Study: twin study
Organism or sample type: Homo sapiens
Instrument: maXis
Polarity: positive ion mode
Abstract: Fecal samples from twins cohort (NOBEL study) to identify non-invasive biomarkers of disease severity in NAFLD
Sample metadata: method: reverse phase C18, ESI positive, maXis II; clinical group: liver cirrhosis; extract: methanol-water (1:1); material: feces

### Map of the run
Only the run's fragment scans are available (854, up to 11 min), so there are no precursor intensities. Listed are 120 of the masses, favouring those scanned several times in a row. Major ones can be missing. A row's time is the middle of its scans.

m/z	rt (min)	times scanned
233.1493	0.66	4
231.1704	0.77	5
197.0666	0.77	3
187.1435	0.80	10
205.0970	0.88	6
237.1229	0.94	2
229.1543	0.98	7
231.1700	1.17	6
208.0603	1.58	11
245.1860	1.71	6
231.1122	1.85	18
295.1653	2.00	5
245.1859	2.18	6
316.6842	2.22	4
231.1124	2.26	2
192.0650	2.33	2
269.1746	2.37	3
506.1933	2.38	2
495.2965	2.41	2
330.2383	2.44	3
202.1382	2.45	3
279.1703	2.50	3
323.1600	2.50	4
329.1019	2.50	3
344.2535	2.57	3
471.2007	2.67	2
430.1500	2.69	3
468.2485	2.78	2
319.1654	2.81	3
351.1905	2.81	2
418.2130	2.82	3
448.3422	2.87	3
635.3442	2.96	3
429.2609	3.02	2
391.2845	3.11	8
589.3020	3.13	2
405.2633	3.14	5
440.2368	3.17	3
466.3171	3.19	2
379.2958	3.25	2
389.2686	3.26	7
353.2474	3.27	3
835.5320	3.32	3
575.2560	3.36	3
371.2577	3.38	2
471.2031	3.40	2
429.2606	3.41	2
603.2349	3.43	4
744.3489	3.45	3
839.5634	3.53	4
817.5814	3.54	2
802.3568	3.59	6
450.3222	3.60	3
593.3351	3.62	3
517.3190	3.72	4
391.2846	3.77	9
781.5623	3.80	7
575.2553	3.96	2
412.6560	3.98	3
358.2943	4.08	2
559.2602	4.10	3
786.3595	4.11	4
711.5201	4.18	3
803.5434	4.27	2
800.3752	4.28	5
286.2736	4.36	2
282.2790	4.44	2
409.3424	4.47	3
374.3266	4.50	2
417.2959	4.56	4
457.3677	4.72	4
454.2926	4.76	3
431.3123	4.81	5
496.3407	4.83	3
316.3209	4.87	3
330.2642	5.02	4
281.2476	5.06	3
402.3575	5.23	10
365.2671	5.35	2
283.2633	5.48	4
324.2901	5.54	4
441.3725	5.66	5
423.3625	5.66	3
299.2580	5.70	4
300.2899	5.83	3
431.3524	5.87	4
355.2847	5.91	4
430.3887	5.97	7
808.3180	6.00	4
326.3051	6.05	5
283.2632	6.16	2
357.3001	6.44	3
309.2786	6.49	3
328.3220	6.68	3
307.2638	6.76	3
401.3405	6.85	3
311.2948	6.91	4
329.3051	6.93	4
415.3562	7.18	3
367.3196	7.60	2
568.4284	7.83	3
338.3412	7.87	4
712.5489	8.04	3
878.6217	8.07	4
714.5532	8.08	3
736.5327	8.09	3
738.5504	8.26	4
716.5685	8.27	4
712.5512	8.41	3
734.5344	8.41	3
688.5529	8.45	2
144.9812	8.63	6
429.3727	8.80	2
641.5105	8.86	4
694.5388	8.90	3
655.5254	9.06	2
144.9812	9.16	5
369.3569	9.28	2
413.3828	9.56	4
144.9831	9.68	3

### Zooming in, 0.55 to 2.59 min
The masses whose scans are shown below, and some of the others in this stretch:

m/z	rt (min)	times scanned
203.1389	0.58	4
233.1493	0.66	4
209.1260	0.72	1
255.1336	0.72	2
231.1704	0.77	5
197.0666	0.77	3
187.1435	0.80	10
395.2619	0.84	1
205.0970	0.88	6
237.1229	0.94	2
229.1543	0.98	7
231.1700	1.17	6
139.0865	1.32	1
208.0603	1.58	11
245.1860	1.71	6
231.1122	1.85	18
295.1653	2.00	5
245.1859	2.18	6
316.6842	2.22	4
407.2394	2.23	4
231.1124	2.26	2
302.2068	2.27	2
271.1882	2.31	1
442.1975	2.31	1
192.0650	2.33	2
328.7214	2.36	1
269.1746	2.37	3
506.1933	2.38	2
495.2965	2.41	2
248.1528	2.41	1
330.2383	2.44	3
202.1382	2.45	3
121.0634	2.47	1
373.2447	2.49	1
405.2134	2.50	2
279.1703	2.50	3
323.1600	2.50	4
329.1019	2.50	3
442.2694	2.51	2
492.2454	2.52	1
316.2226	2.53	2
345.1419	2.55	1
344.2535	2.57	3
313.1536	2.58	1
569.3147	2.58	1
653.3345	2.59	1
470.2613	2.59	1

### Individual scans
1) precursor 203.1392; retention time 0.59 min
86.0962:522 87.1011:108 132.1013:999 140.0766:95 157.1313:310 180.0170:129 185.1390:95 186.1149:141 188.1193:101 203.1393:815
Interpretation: Likely formula C9H18N2O3 ([M+H]+, ion C9H19N2O3+). Estimated probability 0.93. Likely class: Carboxylic acids and derivatives.
Structure candidates for C9H18N2O3 [M+H]+, most likely first:
Ala-Leu, CC(C)CC(NC(=O)C(C)N)C(=O)O: 36%
Ala-Ile, CCC(C)C(NC(=O)C(C)N)C(=O)O: 12%
H-Beta-Ala-Leu-OH, CC(C)CC(NC(=O)CCN)C(=O)O: 4%
2-(3-aminopropanoylamino)-3-methylpentanoic acid, CCC(C)C(NC(=O)CCN)C(=O)O: 3%
other: 45%
Peak formulas, by exact mass:
203.1393 C9H19N2O3+ precursor
132.1013 C6H14NO2+
86.0962 C5H12N+

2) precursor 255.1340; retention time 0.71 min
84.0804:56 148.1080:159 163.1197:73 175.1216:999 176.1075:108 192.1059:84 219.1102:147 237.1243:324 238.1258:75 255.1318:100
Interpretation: [M+H]+ of C12H18N2O4; probably pyrraline, NC(CCCCn1c(C=O)ccc1CO)C(=O)O or a near isomer. Estimated probability 0.74. Likely class: Carboxylic acids and derivatives.
Structure candidates for C12H18N2O4 [M+H]+, most likely first:
pyrraline, NC(CCCCn1c(C=O)ccc1CO)C(=O)O: 45%
other: 55%
Peak formulas, by exact mass:
255.1318 C12H19N2O4+ precursor
175.1216 C11H15N2+
84.0804 C5H10N+

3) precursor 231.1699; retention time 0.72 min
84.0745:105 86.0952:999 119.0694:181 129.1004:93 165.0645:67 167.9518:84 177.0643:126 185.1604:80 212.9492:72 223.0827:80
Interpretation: Likely formula C11H22N2O3 ([M+H]+, ion C11H23N2O3+). Estimated probability 0.92. Likely class: Carboxylic acids and derivatives.
Peak formulas, by exact mass:
119.0694 C5H11O3+
86.0952 C5H12N+

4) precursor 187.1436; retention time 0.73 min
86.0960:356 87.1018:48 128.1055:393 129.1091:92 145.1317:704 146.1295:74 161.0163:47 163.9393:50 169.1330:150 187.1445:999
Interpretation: The ion is C9H19N2O2+. Estimated probability 0.97. Likely class: Carboxylic acids and derivatives. A better scan would help confirm this.
Peak formulas, by exact mass:
187.1445 C9H19N2O2+ precursor
169.1330 C9H17N2O+
128.1055 C7H14NO+
86.0960 C5H12N+

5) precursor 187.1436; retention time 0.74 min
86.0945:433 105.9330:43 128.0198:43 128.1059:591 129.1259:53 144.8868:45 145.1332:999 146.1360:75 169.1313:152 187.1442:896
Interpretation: Neutral formula C9H18N2O2 ([M+H]+); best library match N-(5-acetamidopentyl)acetamide, SMILES C(CCCNC(C)=O)CNC(C)=O. Class: Organic acids and derivatives > Carboxylic acids and derivatives.
Peak formulas, by exact mass:
187.1442 C9H19N2O2+ precursor
145.1332 C7H17N2O+
128.1059 C7H14NO+ (piece *CCCCCNC(C)=O)

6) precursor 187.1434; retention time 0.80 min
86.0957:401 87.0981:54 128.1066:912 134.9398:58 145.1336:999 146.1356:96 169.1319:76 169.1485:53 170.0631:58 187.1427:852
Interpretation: N-(5-acetamidopentyl)acetamide, CC(=O)NCCCCCNC(C)=O; C9H18N2O2, [M+H]+. No standard was run. Estimated probability 0.97. Likely class: Carboxylic acids and derivatives.
Structure candidates for C9H18N2O2 [M+H]+, most likely first:
N-(5-acetamidopentyl)acetamide, CC(=O)NCCCCCNC(C)=O: 97%
other: 3%
Peak formulas, by exact mass:
187.1427 C9H19N2O2+ precursor
169.1319 C9H17N2O+
145.1336 C7H17N2O+
128.1066 C7H14NO+ (piece *CCCCCNC(C)=O)
86.0957 C5H12N+

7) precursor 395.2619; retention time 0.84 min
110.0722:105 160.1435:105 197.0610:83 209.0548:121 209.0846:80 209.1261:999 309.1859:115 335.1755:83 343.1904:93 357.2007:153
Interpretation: Comes out with scan 5, and together they fit one molecule, C9H18N2O2, as [M+H]+ there and [2M+Na]+ here. The ion is then C18H36N4NaO4+.

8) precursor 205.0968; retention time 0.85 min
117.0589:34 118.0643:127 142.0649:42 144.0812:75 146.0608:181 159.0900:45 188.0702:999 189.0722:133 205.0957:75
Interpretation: [M+H]+ of C11H12N2O2, probably Tryptophan, NC(Cc1c[nH]c2ccccc12)C(=O)O. Estimated probability 0.81. Likely class: Indoles and derivatives. A better scan would help confirm this.
Structure candidates for C11H12N2O2 [M+H]+, most likely first:
Tryptophan, NC(Cc1c[nH]c2ccccc12)C(=O)O: 81%
other: 19%
Peak formulas, by exact mass:
205.0957 C11H13N2O2+ precursor
188.0702 C11H10NO2+
159.0900 C10H11N2+ tryptophan immonium
142.0649 C10H8N+
118.0643 C8H8N+ (piece *c1c[nH]c2ccccc12)

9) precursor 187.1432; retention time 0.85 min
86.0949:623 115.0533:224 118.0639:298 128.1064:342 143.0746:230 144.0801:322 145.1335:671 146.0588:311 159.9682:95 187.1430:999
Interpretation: The ion is C9H19N2O2+. A better scan would help confirm this.

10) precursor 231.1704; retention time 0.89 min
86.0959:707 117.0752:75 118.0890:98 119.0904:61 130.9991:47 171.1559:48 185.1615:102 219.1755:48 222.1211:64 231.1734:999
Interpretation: Low-mass fragments fit 86.0959 C5H12N+. Possible markers: 86.0959 (leucine or isoleucine immonium). Ranked ion formulas (unconfirmed): C11H23N2O3+, score 0.24. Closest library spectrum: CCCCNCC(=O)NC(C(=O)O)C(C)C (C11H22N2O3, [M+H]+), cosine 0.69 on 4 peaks; too weak to name it.

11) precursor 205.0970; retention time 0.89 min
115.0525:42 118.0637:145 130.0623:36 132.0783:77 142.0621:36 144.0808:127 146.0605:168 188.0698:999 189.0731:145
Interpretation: [M+H]+, C11H12N2O2, NC(Cc1c[nH]c2ccccc12)C(=O)O, Tryptophan [level 2] The spectrum does not separate it from O=C(O)CNCc1c[nH]c2ccccc12.
Peak formulas, by exact mass:
188.0698 C11H10NO2+
144.0808 C10H10N+
118.0637 C8H8N+

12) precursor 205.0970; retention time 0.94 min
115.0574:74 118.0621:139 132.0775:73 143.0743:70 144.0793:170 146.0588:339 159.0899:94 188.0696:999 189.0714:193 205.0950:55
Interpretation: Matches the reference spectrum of Tryptophan. Formula C11H12N2O2, ion [M+H]+, structure NC(Cc1c[nH]c2ccccc12)C(=O)O. Compound class: Organoheterocyclic compounds / Indoles and derivatives.
Peak formulas, by exact mass:
205.0950 C11H13N2O2+ precursor
188.0696 C11H10NO2+
146.0588 C9H8NO+
144.0793 C10H10N+

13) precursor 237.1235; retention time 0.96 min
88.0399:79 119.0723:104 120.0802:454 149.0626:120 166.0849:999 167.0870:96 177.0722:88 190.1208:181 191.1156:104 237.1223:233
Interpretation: Likely formula C12H16N2O3 ([M+H]+, ion C12H17N2O3+). Estimated probability 0.97.
Structure candidates for C12H16N2O3 [M+H]+, most likely first:
Ala-phe, CC(N)C(=O)NC(Cc1ccccc1)C(=O)O: 31%
beta-Ala-Phe, NCCC(=O)NC(Cc1ccccc1)C(=O)O: 12%
other: 57%
Peak formulas, by exact mass:
237.1223 C12H17N2O3+ precursor
166.0849 C9H12NO2+
120.0802 C8H10N+
119.0723 C8H9N+•

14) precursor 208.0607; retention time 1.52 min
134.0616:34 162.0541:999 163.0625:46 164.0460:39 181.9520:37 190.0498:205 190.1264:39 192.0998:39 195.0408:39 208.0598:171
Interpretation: Likely formula C10H9NO4 ([M+H]+, ion C10H10NO4+). Estimated probability 0.95.
Structure candidates for C10H9NO4 [M+H]+, most likely first:
2-(6-hydroxy-2-oxo-1,3-dihydroindol-3-yl)acetic acid, O=C(O)CC1C(=O)Nc2cc(O)ccc21: 8%
2-(7-hydroxy-2-oxo-1,3-dihydroindol-3-yl)acetic acid, O=C(O)CC1C(=O)Nc2c(O)cccc21: 7%
2-(5-hydroxy-2-oxo-1,3-dihydroindol-3-yl)acetic acid, O=C(O)CC1C(=O)Nc2ccc(O)cc21 (in silico): 5%
other: 80%
Peak formulas, by exact mass:
208.0598 C10H10NO4+ precursor
190.0498 C10H8NO3+
162.0541 C9H8NO2+

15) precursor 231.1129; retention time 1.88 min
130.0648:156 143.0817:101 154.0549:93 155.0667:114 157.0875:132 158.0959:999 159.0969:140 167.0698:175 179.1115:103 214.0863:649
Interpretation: The ion is C13H15N2O2+. Estimated probability 0.98.
Structure candidates for C13H14N2O2 [M+H]+, most likely first:
Tetrahydroharman-3-carboxylic acid, CC1NC(C(=O)O)Cc2c1[nH]c1ccccc21: 14%
other: 86%
Peak formulas, by exact mass:
158.0959 C11H12N+
157.0875 C11H11N+•
143.0817 C6H11N2O2+
130.0648 C9H8N+

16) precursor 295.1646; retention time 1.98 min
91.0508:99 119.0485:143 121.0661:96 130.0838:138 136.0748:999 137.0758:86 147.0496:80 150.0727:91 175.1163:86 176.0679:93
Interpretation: Likely formula C15H22N2O4 ([M+H]+, ion C15H23N2O4+). Estimated probability 0.97. Likely class: Carboxylic acids and derivatives.
Structure candidates for C15H22N2O4 [M+H]+, most likely first:
H-Tyr-Leu-OH, CC(C)CC(NC(=O)C(N)Cc1ccc(O)cc1)C(=O)O: 10%
CCCCC(NC(=O)C(N)Cc1ccc(O)cc1)C(=O)O: 8%
H-Tyr-Ile-OH, CCC(C)C(NC(=O)C(N)Cc1ccc(O)cc1)C(=O)O: 4%
other: 78%
Peak formulas, by exact mass:
136.0748 C8H10NO+
119.0485 C8H7O+

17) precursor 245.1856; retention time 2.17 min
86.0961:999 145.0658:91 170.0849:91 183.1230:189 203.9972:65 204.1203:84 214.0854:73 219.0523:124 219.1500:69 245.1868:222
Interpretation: Likely formula C12H24N2O3 ([M+H]+, ion C12H25N2O3+). Estimated probability 0.94. Likely class: Carboxylic acids and derivatives.
Structure candidates for C12H24N2O3 [M+H]+, most likely first:
Leucylleucine, CC(C)CC(N)C(=O)NC(CC(C)C)C(=O)O: 30%
H-Leu-Ile-OH, CCC(C)C(NC(=O)C(N)CC(C)C)C(=O)O: 4%
2-(2-aminohexanoylamino)-4-methylpentanoic acid, CCCCC(N)C(=O)NC(CC(C)C)C(=O)O: 4%
H-Ile-Leu-OH, CCC(C)C(N)C(=O)NC(CC(C)C)C(=O)O: 4%
other: 58%
Peak formulas, by exact mass:
245.1868 C12H25N2O3+ precursor
86.0961 C5H12N+

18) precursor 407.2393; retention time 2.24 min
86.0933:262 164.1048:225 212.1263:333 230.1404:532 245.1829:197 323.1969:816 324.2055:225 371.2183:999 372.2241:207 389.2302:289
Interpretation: No confident match or formula.

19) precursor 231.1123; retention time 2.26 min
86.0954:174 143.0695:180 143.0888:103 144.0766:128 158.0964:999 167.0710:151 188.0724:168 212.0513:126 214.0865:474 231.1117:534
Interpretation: [M+H]+ of C13H14N2O2; best candidate, uncertain: Tetrahydroharman-3-carboxylic acid, CC1NC(C(=O)O)Cc2c1[nH]c1ccccc21.

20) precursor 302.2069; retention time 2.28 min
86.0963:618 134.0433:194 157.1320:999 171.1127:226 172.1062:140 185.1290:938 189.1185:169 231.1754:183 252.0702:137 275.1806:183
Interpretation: Best ion formula, uncertain: C14H28N3O4+.

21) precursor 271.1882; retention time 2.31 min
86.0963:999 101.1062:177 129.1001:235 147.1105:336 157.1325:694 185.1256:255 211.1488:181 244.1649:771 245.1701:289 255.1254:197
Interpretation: Low-mass fragments fit 86.0963 C5H12N+. Possible markers: 86.0963 (leucine or isoleucine immonium).

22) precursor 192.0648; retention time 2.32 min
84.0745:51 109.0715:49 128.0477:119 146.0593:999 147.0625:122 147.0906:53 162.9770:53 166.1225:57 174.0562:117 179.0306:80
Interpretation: [M+H]+ of C10H9NO3; best candidate, uncertain: (2-oxo-2,3-dihydro-1H-indol-3-yl)acetic acid, O=C(O)CC1C(O)=Nc2ccccc21. A better scan would help confirm this. Estimated probability 0.57.
Structure candidates for C10H9NO3 [M+H]+, most likely first:
(2-oxo-2,3-dihydro-1H-indol-3-yl)acetic acid, O=C(O)CC1C(O)=Nc2ccccc21: 57%
5-hydroxyindole-3-acetic acid, O=C(O)Cc1c[nH]c2ccc(O)cc12: 4%
other: 39%
Peak formulas, by exact mass:
146.0593 C9H8NO+

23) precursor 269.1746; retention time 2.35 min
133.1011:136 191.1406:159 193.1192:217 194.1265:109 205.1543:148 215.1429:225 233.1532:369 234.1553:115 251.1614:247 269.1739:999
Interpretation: Mass differences fit 2 H2O to 233.1532, 3 H2O to 215.1429.

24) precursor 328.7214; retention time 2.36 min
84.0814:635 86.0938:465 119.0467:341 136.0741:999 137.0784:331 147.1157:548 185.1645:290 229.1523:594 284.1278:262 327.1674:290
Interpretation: Not annotated.

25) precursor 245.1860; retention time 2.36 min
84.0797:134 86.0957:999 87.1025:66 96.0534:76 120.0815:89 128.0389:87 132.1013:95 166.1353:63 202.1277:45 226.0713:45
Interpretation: [M+H]+ of C12H24N2O3; a weak lead is Leucylleucine, CC(C)CC(N)C(=O)NC(CC(C)C)C(=O)O or something close to it. A better scan would help confirm this. Estimated probability 0.52.
Structure candidates for C12H24N2O3 [M+H]+, most likely first:
Leucylleucine, CC(C)CC(N)C(=O)NC(CC(C)C)C(=O)O: 20%
H-Leu-Ile-OH, CCC(C)C(NC(=O)C(N)CC(C)C)C(=O)O: 6%
2-[[(2S)-2-amino-4-methylpentanoyl]amino]hexanoic acid, CCCCC(NC(=O)C(N)CC(C)C)C(=O)O: 6%
other: 68%
Peak formulas, by exact mass:
132.1013 C6H14NO2+
86.0957 C5H12N+
84.0797 C5H10N+

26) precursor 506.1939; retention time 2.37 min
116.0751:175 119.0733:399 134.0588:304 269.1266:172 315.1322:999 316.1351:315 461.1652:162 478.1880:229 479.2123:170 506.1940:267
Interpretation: Best ion formula, uncertain: C27H28N3O7+. A better scan would help confirm this. Estimated probability 0.70.
Peak formulas, by exact mass:
506.1940 C27H28N3O7+ precursor
315.1322 C17H19N2O4+
269.1266 C16H17N2O2+
134.0588 C8H8NO+
119.0733 C8H9N+•

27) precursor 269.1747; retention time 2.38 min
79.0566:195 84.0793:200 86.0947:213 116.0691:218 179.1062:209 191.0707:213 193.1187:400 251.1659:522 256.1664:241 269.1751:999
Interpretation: Not annotated.

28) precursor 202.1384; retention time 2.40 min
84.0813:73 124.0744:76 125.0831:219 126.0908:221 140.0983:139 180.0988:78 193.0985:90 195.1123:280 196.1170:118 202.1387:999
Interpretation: Unassigned.

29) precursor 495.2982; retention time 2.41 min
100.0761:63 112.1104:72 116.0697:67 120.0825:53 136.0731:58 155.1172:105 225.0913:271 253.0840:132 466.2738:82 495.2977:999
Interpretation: Low-mass fragments fit 155.1172 C8H15N2O+, 116.0697 C5H10NO2+.

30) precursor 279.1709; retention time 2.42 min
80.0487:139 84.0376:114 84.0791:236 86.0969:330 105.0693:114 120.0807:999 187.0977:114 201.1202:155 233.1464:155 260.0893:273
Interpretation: Likely formula C15H22N2O3 ([M+H]+, ion C15H23N2O3+). A better scan would help confirm this. Estimated probability 0.77.
Peak formulas, by exact mass:
187.0977 C12H13NO+•
120.0807 C8H10N+
105.0693 C8H9+
86.0969 C5H12N+
80.0487 C5H6N+

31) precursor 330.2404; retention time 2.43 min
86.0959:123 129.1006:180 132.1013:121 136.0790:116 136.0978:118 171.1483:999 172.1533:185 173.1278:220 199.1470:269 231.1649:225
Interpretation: Low-mass fragments fit 132.1013 C6H14NO2+, 86.0959 C5H12N+.

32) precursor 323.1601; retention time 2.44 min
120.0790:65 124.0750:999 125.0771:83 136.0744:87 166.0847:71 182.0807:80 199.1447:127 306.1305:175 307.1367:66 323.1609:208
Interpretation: Likely formula C16H22N2O5 ([M+H]+, ion C16H23N2O5+). A better scan would help confirm this. Estimated probability 0.71.
Peak formulas, by exact mass:
323.1609 C16H23N2O5+ precursor
182.0807 C9H12NO3+
166.0847 C9H12NO2+
136.0744 C8H10NO+
124.0750 C7H10NO+

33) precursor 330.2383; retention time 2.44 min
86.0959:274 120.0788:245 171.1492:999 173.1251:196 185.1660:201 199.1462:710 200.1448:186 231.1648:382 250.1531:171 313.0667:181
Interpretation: Likely formula C16H31N3O4 ([M+H]+, ion C16H32N3O4+).

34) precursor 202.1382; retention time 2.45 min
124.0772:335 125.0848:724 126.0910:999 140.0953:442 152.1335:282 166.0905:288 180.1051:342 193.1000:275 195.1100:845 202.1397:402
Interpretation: No confident match or formula.

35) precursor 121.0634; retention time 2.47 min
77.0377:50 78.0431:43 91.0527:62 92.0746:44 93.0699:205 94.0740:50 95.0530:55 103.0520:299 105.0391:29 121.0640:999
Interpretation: Mass differences fit H2O to 103.0520, CH2O to 91.0527. Low-mass fragments fit 93.0699 C7H9+, 77.0377 C6H5+.

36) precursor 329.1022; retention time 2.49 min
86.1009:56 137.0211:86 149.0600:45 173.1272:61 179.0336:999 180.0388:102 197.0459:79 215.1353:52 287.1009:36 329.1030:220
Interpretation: Best ion formula, uncertain: C18H17O6+. A better scan would help confirm this. Estimated probability 0.78.
Peak formulas, by exact mass:
329.1030 C18H17O6+ precursor
179.0336 C9H7O4+

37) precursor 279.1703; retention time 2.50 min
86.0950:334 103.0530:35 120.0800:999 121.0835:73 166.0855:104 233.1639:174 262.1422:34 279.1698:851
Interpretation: [M+H]+ of C15H22N2O3; a weak lead is H-Phe-Leu-OH, CC(C)CC(NC(=O)C(N)Cc1ccccc1)C(=O)O or something close to it. Estimated probability 0.54. Likely class: Carboxylic acids and derivatives.
Peak formulas, by exact mass:
279.1698 C15H23N2O3+ precursor
233.1639 C14H21N2O+
166.0855 C9H12NO2+
120.0800 C8H10N+

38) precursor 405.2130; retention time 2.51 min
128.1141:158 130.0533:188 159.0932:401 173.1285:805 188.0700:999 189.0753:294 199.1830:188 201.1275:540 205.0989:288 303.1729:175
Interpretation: Likely formula C20H28N4O5 ([M+H]+, ion C20H29N4O5+).

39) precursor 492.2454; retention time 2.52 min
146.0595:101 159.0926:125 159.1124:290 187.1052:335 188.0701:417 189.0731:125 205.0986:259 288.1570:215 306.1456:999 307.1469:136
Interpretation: Likely formula C23H33N5O7 ([M+H]+, ion C23H34N5O7+). Estimated probability 0.95.
Structure candidates for C23H33N5O7 [M+H]+, most likely first:
CC(C)C(NC(=O)C(N)CO)C(=O)NC(C(=O)NC(Cc1c[nH]c2ccccc12)C(=O)O)C(C)O (in silico): 18%
other: 82%
Peak formulas, by exact mass:
306.1456 C17H22O5+•
288.1570 C15H20N4O2+•
188.0701 C11H10NO2+
159.1124 C7H15N2O2+
146.0595 C9H8NO+

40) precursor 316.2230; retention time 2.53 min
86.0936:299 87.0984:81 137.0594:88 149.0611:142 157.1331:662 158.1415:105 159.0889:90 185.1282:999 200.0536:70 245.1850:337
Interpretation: Best ion formula, uncertain: C15H30N3O4+. Estimated probability 0.55.
Structure candidates for C15H29N3O4 [M+H]+, most likely first:
Leu-Ala-Leu, CC(C)CC(N)C(=O)NC(C)C(=O)NC(CC(C)C)C(=O)O: 15%
Ala-Ile-Ile, CCC(C)C(NC(=O)C(NC(=O)C(C)N)C(C)CC)C(=O)O: 7%
Ala-Ile-Leu, CCC(C)C(NC(=O)C(C)N)C(=O)NC(CC(C)C)C(=O)O: 6%
Ala-Leu-Ile, CCC(C)C(NC(=O)C(CC(C)C)NC(=O)C(C)N)C(=O)O: 6%
Ala-Leu-Leu, CC(C)CC(NC(=O)C(CC(C)C)NC(=O)C(C)N)C(=O)O: 5%
other: 61%
Peak formulas, by exact mass:
245.1850 C12H25N2O3+
185.1282 C9H17N2O2+
157.1331 C8H17N2O+
137.0594 C8H9O2+

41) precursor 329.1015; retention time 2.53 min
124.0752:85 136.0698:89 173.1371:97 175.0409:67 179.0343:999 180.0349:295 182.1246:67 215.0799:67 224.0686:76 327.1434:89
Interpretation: Best ion formula, uncertain: C18H17O6+.

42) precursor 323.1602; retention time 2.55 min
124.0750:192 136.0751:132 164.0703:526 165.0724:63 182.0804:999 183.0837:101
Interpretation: Best ion formula, uncertain: C16H23N2O5+. Estimated probability 0.51.
Peak formulas, by exact mass:
182.0804 C9H12NO3+
164.0703 C9H10NO2+
136.0751 C8H10NO+
124.0750 C7H10NO+

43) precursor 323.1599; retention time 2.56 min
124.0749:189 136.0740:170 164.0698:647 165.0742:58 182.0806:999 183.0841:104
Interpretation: Best ion formula, uncertain: C16H23N2O5+. Estimated probability 0.51.
Peak formulas, by exact mass:
182.0806 C9H12NO3+
164.0698 C9H10NO2+
124.0749 C7H10NO+

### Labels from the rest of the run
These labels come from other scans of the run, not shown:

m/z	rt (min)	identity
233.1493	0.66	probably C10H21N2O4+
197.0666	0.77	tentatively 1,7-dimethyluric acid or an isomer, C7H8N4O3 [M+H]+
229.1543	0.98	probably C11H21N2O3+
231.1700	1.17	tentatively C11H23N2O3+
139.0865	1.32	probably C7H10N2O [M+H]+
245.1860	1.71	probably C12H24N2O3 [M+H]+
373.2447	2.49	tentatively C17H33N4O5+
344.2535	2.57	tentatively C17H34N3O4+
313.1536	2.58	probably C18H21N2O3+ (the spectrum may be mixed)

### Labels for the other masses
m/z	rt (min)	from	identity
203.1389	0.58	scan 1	probably C9H18N2O3 [M+H]+
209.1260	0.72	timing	probably [M+Na]+ of the molecule that gives 187.1435 (putatively N-(5-acetamidopentyl)acetamide)
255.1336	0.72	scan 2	likely pyrraline or an isomer, C12H18N2O4 [M+H]+
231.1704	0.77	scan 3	probably C11H22N2O3 [M+H]+
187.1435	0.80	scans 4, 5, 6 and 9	putatively N-(5-acetamidopentyl)acetamide, C9H18N2O2 [M+H]+
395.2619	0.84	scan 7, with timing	probably [2M+Na]+ of the molecule that gives 187.1435 (putatively N-(5-acetamidopentyl)acetamide)
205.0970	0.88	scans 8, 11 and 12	likely Tryptophan, C11H12N2O2 [M+H]+
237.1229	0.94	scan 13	probably C12H16N2O3 [M+H]+
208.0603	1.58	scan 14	probably C10H9NO4 [M+H]+
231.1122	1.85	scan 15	C13H15N2O2+
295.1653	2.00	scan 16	probably C15H22N2O4 [M+H]+
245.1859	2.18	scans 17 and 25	tentatively Leucylleucine or an isomer, C12H24N2O3 [M+H]+
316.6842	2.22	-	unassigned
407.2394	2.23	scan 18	unassigned
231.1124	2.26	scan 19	tentatively Tetrahydroharman-3-carboxylic acid, C13H14N2O2 [M+H]+
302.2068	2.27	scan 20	tentatively C14H28N3O4+
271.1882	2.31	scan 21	unassigned
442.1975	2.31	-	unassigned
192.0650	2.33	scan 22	tentatively (2-oxo-2,3-dihydro-1H-indol-3-yl)acetic acid, C10H9NO3 [M+H]+
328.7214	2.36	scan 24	unassigned
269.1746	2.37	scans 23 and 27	unassigned
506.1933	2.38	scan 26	tentatively C27H28N3O7+
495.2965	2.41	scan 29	unassigned
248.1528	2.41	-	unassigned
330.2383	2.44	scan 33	probably C16H31N3O4 [M+H]+
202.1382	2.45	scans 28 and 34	unassigned
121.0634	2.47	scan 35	unassigned
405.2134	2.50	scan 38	probably C20H28N4O5 [M+H]+
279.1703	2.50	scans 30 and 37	tentatively H-Phe-Leu-OH or an isomer, C15H22N2O3 [M+H]+
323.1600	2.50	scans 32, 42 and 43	probably C16H22N2O5 [M+H]+
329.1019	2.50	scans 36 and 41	tentatively C18H17O6+
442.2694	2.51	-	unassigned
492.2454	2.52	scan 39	probably C23H33N5O7 [M+H]+
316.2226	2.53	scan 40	tentatively C15H30N3O4+
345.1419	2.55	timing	probably [M+Na]+ of the molecule that gives 323.1600 (C16H22N2O5)
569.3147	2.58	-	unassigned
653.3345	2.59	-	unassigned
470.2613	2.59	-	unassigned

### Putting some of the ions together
- At 0.80 min, 3 masses probably come from one molecule, putatively N-(5-acetamidopentyl)acetamide (C9H18N2O2): 187.1435 [M+H]+, 209.1260 [M+Na]+ and 395.2619 [2M+Na]+.
- At 2.50 min, 2 masses probably come from one molecule, C16H22N2O5: 323.1600 [M+H]+ and 345.1419 [M+Na]+.